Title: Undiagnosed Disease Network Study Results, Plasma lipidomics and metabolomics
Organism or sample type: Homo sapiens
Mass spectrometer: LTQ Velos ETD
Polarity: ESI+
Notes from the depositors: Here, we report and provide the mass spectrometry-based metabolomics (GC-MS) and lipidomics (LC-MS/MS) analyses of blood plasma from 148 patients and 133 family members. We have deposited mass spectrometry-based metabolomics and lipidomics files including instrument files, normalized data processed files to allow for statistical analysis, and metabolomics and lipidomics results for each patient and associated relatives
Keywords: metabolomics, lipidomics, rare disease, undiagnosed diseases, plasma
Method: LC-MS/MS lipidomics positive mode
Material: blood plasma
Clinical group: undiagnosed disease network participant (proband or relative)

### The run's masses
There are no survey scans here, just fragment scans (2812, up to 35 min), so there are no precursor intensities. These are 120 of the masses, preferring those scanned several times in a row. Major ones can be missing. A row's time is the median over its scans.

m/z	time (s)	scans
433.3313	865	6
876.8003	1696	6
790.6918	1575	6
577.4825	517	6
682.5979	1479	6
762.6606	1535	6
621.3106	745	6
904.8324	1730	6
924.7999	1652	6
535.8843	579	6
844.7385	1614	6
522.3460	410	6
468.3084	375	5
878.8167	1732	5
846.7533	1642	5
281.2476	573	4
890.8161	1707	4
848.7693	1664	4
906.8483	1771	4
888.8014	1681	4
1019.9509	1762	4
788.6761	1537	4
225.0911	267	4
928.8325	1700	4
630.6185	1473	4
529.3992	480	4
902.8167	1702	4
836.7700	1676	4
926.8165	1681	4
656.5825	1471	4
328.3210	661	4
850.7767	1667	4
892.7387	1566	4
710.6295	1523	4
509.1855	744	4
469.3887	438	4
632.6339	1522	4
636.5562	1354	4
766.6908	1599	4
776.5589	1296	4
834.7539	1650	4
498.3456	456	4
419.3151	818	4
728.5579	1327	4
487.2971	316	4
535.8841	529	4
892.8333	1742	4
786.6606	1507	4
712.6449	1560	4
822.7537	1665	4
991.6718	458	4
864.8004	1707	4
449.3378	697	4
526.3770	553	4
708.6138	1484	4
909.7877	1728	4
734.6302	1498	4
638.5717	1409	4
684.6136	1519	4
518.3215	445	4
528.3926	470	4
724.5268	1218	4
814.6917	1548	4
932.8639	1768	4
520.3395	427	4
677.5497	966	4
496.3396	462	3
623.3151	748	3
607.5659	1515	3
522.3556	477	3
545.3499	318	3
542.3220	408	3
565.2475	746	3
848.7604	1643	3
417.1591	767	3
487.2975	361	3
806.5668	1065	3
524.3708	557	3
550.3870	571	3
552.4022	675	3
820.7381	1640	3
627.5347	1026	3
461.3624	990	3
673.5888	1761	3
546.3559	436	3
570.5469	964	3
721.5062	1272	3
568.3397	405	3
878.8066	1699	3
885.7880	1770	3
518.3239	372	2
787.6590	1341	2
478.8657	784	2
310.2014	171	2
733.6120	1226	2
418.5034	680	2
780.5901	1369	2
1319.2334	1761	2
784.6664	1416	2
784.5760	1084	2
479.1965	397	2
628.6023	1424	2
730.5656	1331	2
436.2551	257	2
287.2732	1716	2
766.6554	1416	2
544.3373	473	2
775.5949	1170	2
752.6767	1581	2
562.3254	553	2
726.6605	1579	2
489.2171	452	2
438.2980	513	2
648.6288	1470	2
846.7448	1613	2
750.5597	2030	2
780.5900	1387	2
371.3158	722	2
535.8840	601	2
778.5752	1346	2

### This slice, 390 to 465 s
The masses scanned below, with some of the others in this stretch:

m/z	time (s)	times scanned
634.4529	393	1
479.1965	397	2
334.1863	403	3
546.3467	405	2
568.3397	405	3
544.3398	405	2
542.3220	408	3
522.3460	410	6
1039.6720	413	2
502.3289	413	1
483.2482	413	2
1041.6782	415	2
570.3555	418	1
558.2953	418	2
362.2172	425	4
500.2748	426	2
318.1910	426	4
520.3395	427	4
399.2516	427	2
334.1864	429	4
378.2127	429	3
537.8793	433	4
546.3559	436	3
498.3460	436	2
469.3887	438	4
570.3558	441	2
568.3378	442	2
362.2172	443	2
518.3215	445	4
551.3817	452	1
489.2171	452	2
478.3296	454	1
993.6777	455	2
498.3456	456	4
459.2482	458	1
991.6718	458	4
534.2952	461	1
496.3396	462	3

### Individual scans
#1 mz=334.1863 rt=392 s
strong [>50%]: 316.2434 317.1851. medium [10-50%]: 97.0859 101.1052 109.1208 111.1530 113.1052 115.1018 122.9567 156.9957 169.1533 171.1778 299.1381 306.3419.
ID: Best ion formula, uncertain: C15H28NO7+. This scan alone may not settle the call.

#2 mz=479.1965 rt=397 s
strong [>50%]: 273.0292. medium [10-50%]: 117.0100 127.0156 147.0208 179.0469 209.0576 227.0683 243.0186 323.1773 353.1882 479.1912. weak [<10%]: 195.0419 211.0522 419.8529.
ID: Likely formula C21H36O8P2 ([M+H]+, ion C21H37O8P2+).
Ranked candidates for C21H36O8P2 [M+H]+: COP(=O)(OC)OCC1(CO)COP(Oc2ccc(C(C)(C)C)cc2C(C)(C)C)OC1 (in silico), p=13%; not listed, p=87%
Peaks: 127.0156 C2H8O4P+; 147.0208 C5H8O3P+; 179.0469 C6H12O4P+; 195.0419 C6H12O5P+; 209.0576 C7H14O5P+; 211.0522 C10H12O3P+; 243.0186 C6H13O6P2+; 273.0292 C7H15O7P2+; 323.1773 C18H28O3P+; 353.1882 C19H30O4P+; 479.1912 C21H37O8P2+ (precursor)

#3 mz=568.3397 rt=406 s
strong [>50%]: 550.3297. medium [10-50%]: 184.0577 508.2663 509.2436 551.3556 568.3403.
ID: A weak lead: LPC 22:6, C30H50NO7P, [M+H]+. This scan alone may not settle the call.
Peaks: 550.3297 C30H49NO6P+ (H2O lost); 568.3403 C30H51NO7P+ (precursor)

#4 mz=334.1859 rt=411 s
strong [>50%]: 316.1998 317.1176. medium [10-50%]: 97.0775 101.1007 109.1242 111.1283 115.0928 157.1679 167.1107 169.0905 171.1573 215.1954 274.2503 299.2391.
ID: Composition C15H28NO7+; not identified further. This scan alone may not settle the call.

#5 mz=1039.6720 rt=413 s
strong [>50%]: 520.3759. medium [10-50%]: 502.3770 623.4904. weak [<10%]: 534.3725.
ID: Best ion formula, uncertain: C52H101N2O14P2+. This scan alone may not settle the call. Much of the strong signal is not assigned to this ion.

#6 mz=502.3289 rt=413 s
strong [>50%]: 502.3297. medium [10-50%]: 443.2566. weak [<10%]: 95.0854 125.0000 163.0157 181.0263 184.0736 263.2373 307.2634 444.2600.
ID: Likely the lipid LPC O-18:4 (C26H48NO6P, [M+H]+).
Peaks: 95.0854 C7H11+; 125.0000 C2H6O4P+; 163.0157 C5H8O4P+; 181.0263 C5H10O5P+; 184.0736 C5H15NO4P+; 263.2373 C18H31O+; 307.2634 C20H35O2+; 443.2566 C23H40O6P+ (C3H9N lost); 502.3297 C26H49NO6P+ (precursor)

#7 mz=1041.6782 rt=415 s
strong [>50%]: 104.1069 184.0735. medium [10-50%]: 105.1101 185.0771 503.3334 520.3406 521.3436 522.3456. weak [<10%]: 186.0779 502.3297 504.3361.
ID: Best ion formula, uncertain: C52H101N2O14P2+. The selected precursor is its M+2 isotope peak.

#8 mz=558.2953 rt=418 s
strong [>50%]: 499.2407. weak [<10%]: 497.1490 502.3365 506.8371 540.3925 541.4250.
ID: Composition C26H50KNO7P+; not identified further. This ion alone may not settle the call. Much of the strong signal is not assigned to this ion.

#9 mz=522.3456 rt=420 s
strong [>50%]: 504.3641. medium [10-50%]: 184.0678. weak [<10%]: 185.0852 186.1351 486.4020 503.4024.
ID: Best ion formula, uncertain: C26H51NO7P+. The selected precursor is its M+2 isotope peak.

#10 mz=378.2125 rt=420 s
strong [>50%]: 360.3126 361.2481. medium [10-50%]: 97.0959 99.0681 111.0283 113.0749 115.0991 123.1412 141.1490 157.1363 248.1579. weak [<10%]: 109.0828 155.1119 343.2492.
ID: Best ion formula, uncertain: C17H32NO8+. This scan alone may not settle the call.

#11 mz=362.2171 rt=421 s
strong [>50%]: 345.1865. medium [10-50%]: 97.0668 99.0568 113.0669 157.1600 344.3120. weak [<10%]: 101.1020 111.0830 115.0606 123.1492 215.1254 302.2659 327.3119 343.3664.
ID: Composition C17H32NO7+; not identified further. This scan alone may not settle the call.

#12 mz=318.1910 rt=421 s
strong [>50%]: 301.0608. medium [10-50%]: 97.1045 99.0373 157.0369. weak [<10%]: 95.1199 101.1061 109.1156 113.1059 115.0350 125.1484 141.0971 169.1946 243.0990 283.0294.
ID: Composition C15H28NO6+; not identified further. This scan alone may not settle the call. Much of the strong signal is not assigned to this ion.

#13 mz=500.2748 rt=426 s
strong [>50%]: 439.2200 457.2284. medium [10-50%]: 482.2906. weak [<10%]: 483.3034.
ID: Composition C23H44NNaO7P+; not identified further. This scan alone may not settle the call.

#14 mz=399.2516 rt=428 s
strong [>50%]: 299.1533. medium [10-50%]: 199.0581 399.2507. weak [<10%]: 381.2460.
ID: Composition C18H40O7P+; not identified further. This scan alone may not settle the call. Much of the strong signal is not assigned to this ion.

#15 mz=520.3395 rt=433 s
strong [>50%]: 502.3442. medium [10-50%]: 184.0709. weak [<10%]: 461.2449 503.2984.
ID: Best ion formula, uncertain: C26H51NO7P+. Much of the strong signal is not assigned to this ion.

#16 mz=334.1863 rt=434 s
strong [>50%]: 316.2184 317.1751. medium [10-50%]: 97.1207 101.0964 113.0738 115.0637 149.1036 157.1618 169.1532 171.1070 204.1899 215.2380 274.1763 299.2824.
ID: Composition C15H28NO7+; not identified further. This scan alone may not settle the call.

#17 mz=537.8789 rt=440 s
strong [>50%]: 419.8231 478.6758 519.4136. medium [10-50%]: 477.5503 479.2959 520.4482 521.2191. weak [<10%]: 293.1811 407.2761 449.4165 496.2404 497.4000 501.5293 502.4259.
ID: Likely inorganic or metal-containing ion. This scan alone may not settle the call.

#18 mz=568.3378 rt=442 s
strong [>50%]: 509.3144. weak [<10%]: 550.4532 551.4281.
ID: Composition C28H52NNaO7P+; not identified further. This scan alone may not settle the call. Much of the strong signal is not assigned to this ion.

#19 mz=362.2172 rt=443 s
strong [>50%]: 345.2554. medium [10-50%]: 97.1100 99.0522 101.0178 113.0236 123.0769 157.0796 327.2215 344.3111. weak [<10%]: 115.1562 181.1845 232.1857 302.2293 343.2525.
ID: Composition C17H32NO7+; not identified further. This scan alone may not settle the call.

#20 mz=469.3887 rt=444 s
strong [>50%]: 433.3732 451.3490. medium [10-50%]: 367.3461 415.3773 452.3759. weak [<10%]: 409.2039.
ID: Best ion formula, uncertain: C28H53O5+. This scan alone may not settle the call.

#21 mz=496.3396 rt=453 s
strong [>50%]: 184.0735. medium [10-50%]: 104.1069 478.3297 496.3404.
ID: [M+H]+ of LPC 16:0, C24H50NO7P (rule-based lipid annotation).
Peaks: 104.1069 C5H14NO+; 184.0735 C5H15NO4P+; 478.3297 C24H49NO6P+ (H2O lost); 496.3404 C24H51NO7P+ (precursor)

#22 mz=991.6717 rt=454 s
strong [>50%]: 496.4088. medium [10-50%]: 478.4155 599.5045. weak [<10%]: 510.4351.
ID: Appears at about the same time as scan 21, and together they fit one molecule, C24H50NO7P, as [M+H]+ there and [2M+H]+ here. So this ion is probably C48H101N2O14P2+.
Peaks: 599.5045 C31H73N2O4P2+

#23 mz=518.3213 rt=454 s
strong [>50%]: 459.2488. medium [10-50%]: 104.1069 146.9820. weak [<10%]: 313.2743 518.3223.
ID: Likely the lipid LPC 16:0 (C24H50NO7P, [M+Na]+).
Peaks: 104.1069 C5H14NO+; 146.9820 C2H5NaO4P+; 313.2743 C19H37O3+; 459.2488 C21H41NaO7P+ (C3H9N lost); 518.3223 C24H50NNaO7P+ (precursor)

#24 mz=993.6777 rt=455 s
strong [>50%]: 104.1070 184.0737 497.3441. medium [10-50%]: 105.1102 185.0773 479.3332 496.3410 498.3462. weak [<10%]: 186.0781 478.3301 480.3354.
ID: Best ion formula, uncertain: C48H101N2O14P2+. The selected precursor is its M+2 isotope peak.

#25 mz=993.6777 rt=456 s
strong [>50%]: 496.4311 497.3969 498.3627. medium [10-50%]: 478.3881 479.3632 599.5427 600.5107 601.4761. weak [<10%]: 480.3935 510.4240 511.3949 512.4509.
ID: Best ion formula, uncertain: C48H101N2O14P2+. The selected precursor is its M+2 isotope peak.

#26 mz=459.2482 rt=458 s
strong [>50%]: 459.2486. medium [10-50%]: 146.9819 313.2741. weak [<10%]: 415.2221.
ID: [M+Na]+ of C21H41O7P; a weak lead is C=COP(=O)(O)OCC(O)COC(=O)CCCCCCCCCCCCCCC or something close to it. Class: Glycerophospholipids.
Ranked candidates for C21H41O7P [M+Na]+: C=COP(=O)(O)OCC(O)COC(=O)CCCCCCCCCCCCCCC, p=25%; CCCCCCCCCCCCCCCC(=O)OCC(O)COP1(=O)OCCO1 (in silico), p=10%; not listed, p=65%
Peaks: 146.9819 C2H5NaO4P+; 313.2741 C19H37O3+; 415.2221 C19H37NaO6P+ (C2H4O lost); 459.2486 C21H41NaO7P+ (precursor)

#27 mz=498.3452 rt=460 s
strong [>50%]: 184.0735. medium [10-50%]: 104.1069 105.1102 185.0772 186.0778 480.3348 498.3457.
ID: Best ion formula, uncertain: C24H51NO7P+. The selected precursor is its M+2 isotope peak.

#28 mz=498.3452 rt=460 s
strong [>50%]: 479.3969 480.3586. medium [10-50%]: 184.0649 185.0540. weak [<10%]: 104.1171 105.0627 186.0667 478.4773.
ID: Best ion formula, uncertain: C24H51NO7P+. The selected precursor is its M+2 isotope peak.

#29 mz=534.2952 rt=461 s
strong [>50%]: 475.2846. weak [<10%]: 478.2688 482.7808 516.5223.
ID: Appears at about the same time as scan 21, and the two masses fit one molecule, C24H50NO7P, as [M+H]+ there and [M+K]+ here. Likely the lipid LPC 16:0 (C24H50NO7P, [M+K]+). This scan alone may not settle the call.
Peaks: 478.2688 C21H46KNO6P+ (C3H4O lost)

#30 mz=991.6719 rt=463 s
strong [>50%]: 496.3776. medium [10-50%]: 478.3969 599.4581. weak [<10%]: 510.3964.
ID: Elutes with scan 21, and the two masses fit one molecule, C24H50NO7P, as [M+H]+ there and [2M+H]+ here. The ion is then C48H101N2O14P2+.
Peaks: 599.4581 C31H69O6P2+

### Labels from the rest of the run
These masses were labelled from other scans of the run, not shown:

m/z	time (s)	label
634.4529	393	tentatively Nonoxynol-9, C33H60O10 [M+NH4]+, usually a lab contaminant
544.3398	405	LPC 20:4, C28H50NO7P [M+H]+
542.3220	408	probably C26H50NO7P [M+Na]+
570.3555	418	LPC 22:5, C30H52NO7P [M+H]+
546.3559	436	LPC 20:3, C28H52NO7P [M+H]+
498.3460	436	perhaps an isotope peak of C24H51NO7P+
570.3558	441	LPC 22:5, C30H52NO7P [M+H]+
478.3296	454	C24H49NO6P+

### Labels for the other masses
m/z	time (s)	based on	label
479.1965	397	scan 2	probably C21H36O8P2 [M+H]+
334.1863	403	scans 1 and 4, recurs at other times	tentatively C15H28NO7+ (perhaps background, or a peak's tail)
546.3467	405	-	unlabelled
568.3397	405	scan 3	tentatively LPC 22:6, C30H50NO7P [M+H]+
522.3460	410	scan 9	perhaps an isotope peak of C26H51NO7P+
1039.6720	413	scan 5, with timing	probably [2M+H]+ of the molecule that gives 542.3220 (C26H50NO7P)
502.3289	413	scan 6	likely LPC O-18:4, C26H48NO6P [M+H]+
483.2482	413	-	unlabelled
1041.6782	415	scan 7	perhaps an isotope peak of C52H101N2O14P2+
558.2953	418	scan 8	probably C26H50KNO7P+ (the spectrum may be mixed)
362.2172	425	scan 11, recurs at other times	probably C17H32NO7+ (perhaps background, or a peak's tail)
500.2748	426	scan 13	probably C23H44NNaO7P+
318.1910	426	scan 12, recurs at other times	probably C15H28NO6+ (the spectrum may be mixed) (perhaps background, or a peak's tail)
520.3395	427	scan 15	tentatively C26H51NO7P+ (the spectrum may be mixed)
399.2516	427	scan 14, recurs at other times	probably C18H40O7P+ (the spectrum may be mixed) (perhaps background, or a peak's tail)
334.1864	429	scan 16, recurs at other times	probably C15H28NO7+ (perhaps background, or a peak's tail)
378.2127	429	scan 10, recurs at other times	tentatively C17H32NO8+ (perhaps background, or a peak's tail)
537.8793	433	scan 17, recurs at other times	probably an inorganic or metal-containing ion (perhaps background, or a peak's tail)
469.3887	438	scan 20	tentatively C28H53O5+
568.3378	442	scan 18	probably C28H52NNaO7P+ (the spectrum may be mixed)
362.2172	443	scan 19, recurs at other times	probably C17H32NO7+ (perhaps background, or a peak's tail)
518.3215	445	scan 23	likely LPC 16:0, C24H50NO7P [M+Na]+
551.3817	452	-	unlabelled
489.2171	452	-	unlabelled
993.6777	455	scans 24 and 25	perhaps an isotope peak of C48H101N2O14P2+
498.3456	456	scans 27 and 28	perhaps an isotope peak of C24H51NO7P+
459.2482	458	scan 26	tentatively C=COP(=O)(O)OCC(O)COC(=O)CCCCCCCCCCCCCCC or an isomer, C21H41O7P [M+Na]+
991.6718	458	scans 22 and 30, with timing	probably [2M+H]+ of the molecule that gives 496.3396 (LPC 16:0)
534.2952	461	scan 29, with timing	probably [M+K]+ of the molecule that gives 496.3396 (LPC 16:0)
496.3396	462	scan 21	LPC 16:0, C24H50NO7P [M+H]+

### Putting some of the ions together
- At 408 s, 2 masses probably come from one molecule, C26H50NO7P: 542.3220 [M+Na]+ and 1039.6720 [2M+H]+.
- At 462 s, 3 masses probably come from one molecule, LPC 16:0 (C24H50NO7P): 496.3396 [M+H]+, 534.2952 [M+K]+ and 991.6718 [2M+H]+.